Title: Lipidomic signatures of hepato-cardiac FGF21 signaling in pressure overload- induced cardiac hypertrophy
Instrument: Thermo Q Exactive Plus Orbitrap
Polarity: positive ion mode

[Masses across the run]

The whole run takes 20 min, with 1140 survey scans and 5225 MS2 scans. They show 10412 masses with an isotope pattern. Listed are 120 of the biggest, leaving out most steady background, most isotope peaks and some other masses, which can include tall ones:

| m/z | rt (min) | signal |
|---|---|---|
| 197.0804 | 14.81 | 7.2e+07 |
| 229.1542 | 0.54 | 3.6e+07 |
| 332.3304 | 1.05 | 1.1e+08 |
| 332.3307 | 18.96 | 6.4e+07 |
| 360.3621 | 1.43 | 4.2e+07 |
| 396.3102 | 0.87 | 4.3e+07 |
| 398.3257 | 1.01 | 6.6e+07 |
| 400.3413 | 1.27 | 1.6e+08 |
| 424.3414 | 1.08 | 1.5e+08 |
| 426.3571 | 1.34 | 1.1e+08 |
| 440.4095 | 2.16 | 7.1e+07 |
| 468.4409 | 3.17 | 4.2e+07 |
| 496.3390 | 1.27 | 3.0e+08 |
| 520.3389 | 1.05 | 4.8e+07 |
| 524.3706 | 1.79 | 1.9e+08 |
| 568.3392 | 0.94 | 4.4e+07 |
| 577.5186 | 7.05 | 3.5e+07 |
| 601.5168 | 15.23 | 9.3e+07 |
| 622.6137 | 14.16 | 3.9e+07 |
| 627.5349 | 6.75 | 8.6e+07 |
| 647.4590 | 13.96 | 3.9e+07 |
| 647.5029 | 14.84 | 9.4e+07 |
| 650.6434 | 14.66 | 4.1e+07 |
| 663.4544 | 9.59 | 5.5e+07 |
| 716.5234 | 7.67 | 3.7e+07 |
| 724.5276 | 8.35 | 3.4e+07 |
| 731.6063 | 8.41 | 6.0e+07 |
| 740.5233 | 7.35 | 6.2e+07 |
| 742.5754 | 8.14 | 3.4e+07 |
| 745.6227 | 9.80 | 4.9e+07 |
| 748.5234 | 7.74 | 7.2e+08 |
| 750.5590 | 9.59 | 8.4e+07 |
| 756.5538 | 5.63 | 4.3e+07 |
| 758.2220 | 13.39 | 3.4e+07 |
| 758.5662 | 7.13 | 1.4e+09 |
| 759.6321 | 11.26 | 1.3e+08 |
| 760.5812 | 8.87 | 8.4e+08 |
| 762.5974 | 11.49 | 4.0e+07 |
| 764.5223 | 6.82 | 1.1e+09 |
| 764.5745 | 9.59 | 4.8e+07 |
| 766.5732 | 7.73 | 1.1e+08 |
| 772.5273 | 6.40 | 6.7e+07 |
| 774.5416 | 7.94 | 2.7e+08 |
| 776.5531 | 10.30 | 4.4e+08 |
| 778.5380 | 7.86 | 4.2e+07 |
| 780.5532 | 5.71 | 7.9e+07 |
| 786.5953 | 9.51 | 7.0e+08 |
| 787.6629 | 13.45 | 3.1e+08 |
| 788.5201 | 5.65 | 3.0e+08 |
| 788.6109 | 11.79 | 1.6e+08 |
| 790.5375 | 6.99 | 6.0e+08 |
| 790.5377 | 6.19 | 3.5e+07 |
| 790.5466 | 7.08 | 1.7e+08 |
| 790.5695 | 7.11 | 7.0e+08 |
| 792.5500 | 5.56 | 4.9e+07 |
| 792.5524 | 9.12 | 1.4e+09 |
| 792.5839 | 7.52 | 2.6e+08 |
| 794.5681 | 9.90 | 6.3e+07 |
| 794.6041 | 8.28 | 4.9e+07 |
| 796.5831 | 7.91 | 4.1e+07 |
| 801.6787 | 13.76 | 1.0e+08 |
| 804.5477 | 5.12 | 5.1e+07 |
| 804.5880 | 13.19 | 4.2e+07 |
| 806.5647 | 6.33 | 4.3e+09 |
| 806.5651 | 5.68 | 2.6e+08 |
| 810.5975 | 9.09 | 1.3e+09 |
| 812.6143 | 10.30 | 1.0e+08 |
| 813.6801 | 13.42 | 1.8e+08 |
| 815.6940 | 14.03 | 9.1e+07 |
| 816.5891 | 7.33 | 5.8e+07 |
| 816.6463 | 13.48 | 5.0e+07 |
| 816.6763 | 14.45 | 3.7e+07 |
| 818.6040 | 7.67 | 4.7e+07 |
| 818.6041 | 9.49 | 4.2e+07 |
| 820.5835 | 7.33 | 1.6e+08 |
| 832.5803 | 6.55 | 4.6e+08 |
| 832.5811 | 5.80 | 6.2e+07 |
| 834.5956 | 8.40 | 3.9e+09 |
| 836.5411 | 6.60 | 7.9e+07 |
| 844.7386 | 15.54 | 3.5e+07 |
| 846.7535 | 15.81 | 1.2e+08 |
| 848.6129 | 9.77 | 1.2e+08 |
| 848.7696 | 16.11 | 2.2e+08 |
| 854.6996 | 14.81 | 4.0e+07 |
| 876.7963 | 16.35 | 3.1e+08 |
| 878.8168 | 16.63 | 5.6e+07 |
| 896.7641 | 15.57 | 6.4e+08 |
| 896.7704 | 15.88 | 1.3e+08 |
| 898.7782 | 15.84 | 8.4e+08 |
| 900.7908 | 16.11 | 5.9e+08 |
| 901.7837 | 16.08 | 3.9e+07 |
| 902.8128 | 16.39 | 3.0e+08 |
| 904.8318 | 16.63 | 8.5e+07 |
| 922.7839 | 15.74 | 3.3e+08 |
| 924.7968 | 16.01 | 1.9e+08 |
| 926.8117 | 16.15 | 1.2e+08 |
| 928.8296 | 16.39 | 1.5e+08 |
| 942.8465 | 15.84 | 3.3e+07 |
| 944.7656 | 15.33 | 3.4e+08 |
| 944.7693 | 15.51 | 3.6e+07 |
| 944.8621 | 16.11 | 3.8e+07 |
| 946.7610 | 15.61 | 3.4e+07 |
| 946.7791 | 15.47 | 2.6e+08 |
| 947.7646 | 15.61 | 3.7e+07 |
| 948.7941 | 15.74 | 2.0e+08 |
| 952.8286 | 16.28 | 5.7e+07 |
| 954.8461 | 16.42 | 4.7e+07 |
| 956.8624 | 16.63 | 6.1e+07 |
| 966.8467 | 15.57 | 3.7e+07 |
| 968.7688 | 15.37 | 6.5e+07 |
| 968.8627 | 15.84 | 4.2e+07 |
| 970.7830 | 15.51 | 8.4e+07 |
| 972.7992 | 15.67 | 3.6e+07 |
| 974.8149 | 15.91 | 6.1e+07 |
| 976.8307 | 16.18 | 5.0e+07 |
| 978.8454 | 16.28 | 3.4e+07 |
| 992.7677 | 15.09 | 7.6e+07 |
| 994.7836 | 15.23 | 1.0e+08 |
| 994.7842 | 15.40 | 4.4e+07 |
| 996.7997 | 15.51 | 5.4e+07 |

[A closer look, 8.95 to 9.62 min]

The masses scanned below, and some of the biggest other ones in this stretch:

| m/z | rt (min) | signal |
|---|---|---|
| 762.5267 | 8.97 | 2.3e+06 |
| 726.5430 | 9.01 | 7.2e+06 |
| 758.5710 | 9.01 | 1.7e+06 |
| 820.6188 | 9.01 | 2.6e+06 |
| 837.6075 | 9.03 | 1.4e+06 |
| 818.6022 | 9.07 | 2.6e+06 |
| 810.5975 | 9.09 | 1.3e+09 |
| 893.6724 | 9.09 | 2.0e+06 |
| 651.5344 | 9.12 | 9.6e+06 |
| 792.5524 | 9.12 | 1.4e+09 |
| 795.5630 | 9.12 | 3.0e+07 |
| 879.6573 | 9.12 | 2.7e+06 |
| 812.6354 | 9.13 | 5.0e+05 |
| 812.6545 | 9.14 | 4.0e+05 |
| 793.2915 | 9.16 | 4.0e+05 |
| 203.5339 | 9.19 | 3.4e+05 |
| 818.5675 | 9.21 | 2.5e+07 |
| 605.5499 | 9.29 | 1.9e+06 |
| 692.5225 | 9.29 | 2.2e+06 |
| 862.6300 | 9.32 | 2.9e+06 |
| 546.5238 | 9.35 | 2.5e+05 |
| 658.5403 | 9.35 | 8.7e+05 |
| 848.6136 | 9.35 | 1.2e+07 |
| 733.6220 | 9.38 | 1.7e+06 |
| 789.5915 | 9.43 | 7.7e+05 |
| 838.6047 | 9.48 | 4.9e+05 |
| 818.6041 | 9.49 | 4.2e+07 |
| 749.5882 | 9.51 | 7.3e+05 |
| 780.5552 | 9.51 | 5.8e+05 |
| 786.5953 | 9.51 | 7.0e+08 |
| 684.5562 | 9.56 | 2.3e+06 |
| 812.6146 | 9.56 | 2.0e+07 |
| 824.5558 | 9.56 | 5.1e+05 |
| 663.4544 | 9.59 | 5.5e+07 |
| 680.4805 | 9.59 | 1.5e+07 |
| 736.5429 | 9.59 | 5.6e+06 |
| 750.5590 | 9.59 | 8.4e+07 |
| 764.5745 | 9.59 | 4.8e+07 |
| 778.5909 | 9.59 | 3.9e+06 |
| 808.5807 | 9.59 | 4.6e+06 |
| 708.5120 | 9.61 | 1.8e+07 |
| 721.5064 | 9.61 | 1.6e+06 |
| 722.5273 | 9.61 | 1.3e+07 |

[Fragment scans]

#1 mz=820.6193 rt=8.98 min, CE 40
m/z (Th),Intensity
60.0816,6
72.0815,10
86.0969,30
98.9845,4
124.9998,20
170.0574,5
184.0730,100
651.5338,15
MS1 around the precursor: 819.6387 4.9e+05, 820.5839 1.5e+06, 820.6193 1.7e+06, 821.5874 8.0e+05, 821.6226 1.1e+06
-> Lipid: PC O-40:6 (C48H86NO7P, [M+H]+). Only the total of carbons and double bonds is known.
Peak formulas, by exact mass: 60.0816 = C3H10N+; 72.0815 = C4H10N+; 86.0969 = C5H12N+; 98.9845 = H4O4P+; 124.9998 = C2H6O4P+; 170.0574 = C4H13NO4P+; 184.0730 = C5H15NO4P+

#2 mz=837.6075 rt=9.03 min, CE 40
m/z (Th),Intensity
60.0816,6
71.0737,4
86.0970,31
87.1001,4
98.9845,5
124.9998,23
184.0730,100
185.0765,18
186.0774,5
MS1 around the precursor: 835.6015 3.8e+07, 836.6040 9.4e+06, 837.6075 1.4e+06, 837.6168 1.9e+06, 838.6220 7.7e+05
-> Tentative composition C47H86N2O8P+. Another ion of the same compound would help confirm this. The spectrum may be mixed.
Peak formulas, by exact mass: 60.0816 = C3H10N+; 86.0970 = C5H12N+; 98.9845 = H4O4P+; 124.9998 = C2H6O4P+; 184.0730 = C5H15NO4P+

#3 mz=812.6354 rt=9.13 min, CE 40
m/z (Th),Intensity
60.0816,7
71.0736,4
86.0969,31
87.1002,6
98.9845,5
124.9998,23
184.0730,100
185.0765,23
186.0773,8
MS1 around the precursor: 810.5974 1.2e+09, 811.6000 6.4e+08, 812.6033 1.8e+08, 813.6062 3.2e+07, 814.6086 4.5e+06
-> By mass alone: 86.0969 C5H12N+, 60.0816 C3H10N+. The spectrum may be mixed.

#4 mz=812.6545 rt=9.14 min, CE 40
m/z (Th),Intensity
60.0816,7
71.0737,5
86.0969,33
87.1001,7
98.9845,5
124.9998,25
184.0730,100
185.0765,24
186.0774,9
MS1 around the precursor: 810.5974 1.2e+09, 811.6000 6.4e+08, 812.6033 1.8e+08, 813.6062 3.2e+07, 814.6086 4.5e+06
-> By mass alone: 86.0969 C5H12N+, 60.0816 C3H10N+. The spectrum may be mixed.

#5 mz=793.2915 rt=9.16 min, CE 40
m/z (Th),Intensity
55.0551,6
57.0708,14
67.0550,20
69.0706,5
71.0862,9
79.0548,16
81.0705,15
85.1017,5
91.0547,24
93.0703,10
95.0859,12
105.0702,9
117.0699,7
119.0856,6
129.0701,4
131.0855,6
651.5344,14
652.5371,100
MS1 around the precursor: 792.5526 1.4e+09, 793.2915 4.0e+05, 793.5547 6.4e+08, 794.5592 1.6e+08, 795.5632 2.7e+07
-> By mass alone: 131.0855 C10H11+, 119.0856 C9H11+, 117.0699 C9H9+, 105.0702 C8H9+, 95.0859 C7H11+, 93.0703 C7H9+, 91.0547 C7H7+, 81.0705 C6H9+, 79.0548 C6H7+, 71.0862 C5H11+, 67.0550 C5H7+, 57.0708 C4H9+, 55.0551 C4H7+. The spectrum may be mixed.

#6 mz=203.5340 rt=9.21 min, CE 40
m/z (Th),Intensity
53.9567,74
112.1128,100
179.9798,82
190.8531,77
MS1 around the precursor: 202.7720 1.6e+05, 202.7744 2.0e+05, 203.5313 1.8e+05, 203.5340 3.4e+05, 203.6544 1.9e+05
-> Likely inorganic or metal-containing ion. The spectrum may be mixed.

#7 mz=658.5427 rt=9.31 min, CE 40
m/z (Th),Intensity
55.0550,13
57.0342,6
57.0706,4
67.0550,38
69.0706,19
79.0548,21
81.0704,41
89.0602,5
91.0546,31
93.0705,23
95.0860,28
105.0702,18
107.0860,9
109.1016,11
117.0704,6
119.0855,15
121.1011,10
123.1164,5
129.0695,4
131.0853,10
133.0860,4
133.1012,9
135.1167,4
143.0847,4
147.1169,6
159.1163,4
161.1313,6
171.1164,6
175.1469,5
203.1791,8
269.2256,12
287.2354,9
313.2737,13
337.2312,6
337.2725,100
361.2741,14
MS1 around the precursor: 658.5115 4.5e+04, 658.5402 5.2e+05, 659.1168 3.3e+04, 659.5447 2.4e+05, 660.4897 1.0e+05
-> Composition C41H72NO5+; not identified further.
Peak formulas, by exact mass: 55.0550 = C4H7+; 57.0342 = C3H5O+; 57.0706 = C4H9+; 67.0550 = C5H7+; 69.0706 = C5H9+; 79.0548 = C6H7+; 81.0704 = C6H9+; 91.0546 = C7H7+; 93.0705 = C7H9+; 95.0860 = C7H11+; 105.0702 = C8H9+; 107.0860 = C8H11+; 109.1016 = C8H13+; 117.0704 = C9H9+; 119.0855 = C9H11+; 121.1011 = C9H13+; 123.1164 = C9H15+; 129.0695 = C10H9+; 131.0853 = C10H11+; 133.1012 = C10H13+; 135.1167 = C10H15+; 147.1169 = C11H15+; 159.1163 = C12H15+; 171.1164 = C13H15+; 203.1791 = C15H23+; 269.2256 = C20H29+; 313.2737 = C19H37O3+; 361.2741 = C23H37O3+

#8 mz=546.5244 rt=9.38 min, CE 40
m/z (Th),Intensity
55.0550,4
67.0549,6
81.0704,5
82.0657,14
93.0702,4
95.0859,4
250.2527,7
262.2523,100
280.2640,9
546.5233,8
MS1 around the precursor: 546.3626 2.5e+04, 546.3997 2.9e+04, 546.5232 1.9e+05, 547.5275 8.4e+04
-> Tentatively the lipid Cer 36:2;O2 (C36H69NO3, [M+H-H2O]+).
Peak formulas, by exact mass: 55.0550 = C4H7+; 67.0549 = C5H7+; 81.0704 = C6H9+; 82.0657 = C5H8N+; 93.0702 = C7H9+; 95.0859 = C7H11+; 250.2527 = C17H32N+; 262.2523 = C18H32N+; 280.2640 = C18H34NO+; 546.5233 = precursor

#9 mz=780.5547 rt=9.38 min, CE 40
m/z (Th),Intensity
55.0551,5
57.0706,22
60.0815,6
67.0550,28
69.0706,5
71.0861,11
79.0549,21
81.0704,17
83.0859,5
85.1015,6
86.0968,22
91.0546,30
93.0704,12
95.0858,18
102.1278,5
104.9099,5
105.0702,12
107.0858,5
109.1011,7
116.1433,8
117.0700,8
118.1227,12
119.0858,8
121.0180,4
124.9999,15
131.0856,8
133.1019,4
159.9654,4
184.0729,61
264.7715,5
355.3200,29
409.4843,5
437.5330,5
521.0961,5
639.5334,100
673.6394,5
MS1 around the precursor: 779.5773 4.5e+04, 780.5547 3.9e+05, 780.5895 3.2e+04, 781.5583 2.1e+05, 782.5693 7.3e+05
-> Tentative composition C42H80NNaO8P+. Another ion of the same compound would help confirm this.
Peak formulas, by exact mass: 55.0551 = C4H7+; 57.0706 = C4H9+; 60.0815 = C3H10N+; 67.0550 = C5H7+; 69.0706 = C5H9+; 71.0861 = C5H11+; 79.0549 = C6H7+; 81.0704 = C6H9+; 83.0859 = C6H11+; 85.1015 = C6H13+; 86.0968 = C5H12N+; 91.0546 = C7H7+; 93.0704 = C7H9+; 95.0858 = C7H11+; 102.1278 = C6H16N+; 105.0702 = C8H9+; 107.0858 = C8H11+; 109.1011 = C8H13+; 116.1433 = C7H18N+; 117.0700 = C9H9+; 118.1227 = C6H16NO+; 119.0858 = C9H11+; 131.0856 = C10H11+; 133.1019 = C10H13+; 355.3200 = C22H43O3+; 639.5334 = C40H72NaO4+

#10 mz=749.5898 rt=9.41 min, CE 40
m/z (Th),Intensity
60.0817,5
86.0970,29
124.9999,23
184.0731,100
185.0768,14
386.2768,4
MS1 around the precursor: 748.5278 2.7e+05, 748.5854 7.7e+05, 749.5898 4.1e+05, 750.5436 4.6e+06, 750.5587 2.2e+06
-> Probably PC 33:0, C41H82NO8P, as [M+H]+. The selected precursor is its M+1 isotope peak.

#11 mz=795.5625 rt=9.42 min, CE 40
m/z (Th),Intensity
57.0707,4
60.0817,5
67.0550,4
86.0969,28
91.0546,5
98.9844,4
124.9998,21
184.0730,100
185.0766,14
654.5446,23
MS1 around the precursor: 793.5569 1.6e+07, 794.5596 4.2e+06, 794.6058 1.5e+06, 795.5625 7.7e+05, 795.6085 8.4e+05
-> By mass alone: 91.0546 C7H7+, 86.0969 C5H12N+, 60.0817 C3H10N+. The spectrum may be mixed.

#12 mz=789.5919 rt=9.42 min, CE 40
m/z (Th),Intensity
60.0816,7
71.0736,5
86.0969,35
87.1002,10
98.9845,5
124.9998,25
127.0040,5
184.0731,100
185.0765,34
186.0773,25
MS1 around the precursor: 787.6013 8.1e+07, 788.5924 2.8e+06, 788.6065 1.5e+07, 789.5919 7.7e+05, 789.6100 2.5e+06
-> By mass alone: 86.0969 C5H12N+, 60.0816 C3H10N+. The spectrum may be mixed.

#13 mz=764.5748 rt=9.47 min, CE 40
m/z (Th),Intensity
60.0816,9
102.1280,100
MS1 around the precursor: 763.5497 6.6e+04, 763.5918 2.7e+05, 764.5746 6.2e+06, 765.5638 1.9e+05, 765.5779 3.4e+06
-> By mass alone: 102.1280 C6H16N+, 60.0816 C3H10N+.

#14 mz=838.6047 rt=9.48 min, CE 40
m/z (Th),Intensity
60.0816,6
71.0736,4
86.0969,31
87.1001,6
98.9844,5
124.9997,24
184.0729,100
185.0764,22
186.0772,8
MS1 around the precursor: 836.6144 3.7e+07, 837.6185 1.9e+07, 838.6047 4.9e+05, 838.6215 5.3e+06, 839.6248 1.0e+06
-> By mass alone: 86.0969 C5H12N+, 60.0816 C3H10N+. The spectrum may be mixed.

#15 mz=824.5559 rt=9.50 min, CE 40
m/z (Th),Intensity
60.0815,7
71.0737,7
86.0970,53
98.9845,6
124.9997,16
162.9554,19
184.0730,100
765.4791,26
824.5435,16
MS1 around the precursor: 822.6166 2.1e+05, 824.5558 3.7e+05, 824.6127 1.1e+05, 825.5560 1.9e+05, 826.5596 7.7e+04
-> Probably PC 36:2, C44H84NO8P, as [M+K]+. Another ion of the same compound would help confirm this.
Peak formulas, by exact mass: 60.0815 = C3H10N+; 86.0970 = C5H12N+; 162.9554 = C2H5KO4P+

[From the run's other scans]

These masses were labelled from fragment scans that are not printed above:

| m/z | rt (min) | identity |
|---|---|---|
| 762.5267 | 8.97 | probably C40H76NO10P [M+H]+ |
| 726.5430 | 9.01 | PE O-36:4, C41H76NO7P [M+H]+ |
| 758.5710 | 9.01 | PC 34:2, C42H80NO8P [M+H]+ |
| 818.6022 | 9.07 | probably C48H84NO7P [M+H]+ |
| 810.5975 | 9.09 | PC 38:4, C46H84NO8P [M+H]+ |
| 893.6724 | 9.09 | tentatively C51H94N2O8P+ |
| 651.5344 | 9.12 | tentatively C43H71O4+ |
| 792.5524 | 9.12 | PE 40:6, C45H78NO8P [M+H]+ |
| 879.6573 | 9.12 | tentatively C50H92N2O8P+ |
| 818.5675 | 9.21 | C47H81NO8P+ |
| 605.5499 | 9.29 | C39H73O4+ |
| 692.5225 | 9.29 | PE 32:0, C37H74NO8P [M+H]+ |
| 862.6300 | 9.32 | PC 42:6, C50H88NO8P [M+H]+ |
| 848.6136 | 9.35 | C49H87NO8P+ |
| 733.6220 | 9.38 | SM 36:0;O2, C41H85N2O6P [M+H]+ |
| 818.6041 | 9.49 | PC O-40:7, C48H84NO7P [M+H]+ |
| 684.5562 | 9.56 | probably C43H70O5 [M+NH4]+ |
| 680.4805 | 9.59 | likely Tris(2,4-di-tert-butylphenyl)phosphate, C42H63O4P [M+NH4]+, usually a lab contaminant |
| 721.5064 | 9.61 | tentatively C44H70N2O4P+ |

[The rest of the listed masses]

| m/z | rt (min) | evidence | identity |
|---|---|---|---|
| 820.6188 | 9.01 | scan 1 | PC O-40:6, C48H86NO7P [M+H]+ |
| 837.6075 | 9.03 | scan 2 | tentatively C47H86N2O8P+ (the spectrum may be mixed) |
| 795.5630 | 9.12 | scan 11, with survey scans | probably an isotope peak of 792.5524 |
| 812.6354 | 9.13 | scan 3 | unknown |
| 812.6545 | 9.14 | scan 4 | unknown |
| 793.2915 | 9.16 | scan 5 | unknown |
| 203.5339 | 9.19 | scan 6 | probably an inorganic or metal-containing ion |
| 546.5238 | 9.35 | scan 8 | tentatively Cer 36:2;O2, C36H69NO3 [M+H-H2O]+ |
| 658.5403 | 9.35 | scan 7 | C41H72NO5+ |
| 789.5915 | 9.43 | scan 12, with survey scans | probably an isotope peak of 786.5953 |
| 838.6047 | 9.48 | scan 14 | unknown |
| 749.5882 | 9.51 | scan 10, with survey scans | probably an isotope peak of 748.5854 |
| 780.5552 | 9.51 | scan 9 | tentatively C42H80NNaO8P+ |
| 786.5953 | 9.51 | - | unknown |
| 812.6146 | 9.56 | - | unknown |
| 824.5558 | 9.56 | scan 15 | likely PC 36:2, C44H84NO8P [M+K]+ |
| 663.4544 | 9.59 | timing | probably [M+H]+ of the molecule that gives 680.4805 (likely Tris(2,4-di-tert-butylphenyl)phosphate), usually a lab contaminant |
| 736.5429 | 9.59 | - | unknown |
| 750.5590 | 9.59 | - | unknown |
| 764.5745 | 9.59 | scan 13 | unknown |
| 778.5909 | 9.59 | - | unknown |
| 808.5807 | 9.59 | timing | probably [M+Na]+ of the molecule that gives 824.5558 (likely PC 36:2) |
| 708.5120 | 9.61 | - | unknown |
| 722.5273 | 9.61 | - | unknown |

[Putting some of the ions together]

- At 9.56 min, 2 masses probably come from one molecule, likely PC 36:2 (C44H84NO8P): 824.5558 [M+K]+ and 808.5807 [M+Na]+.
- At 9.59 min, 2 masses probably come from one molecule, likely Tris(2,4-di-tert-butylphenyl)phosphate (C42H63O4P), usually a lab contaminant: 680.4805 [M+NH4]+ and 663.4544 [M+H]+.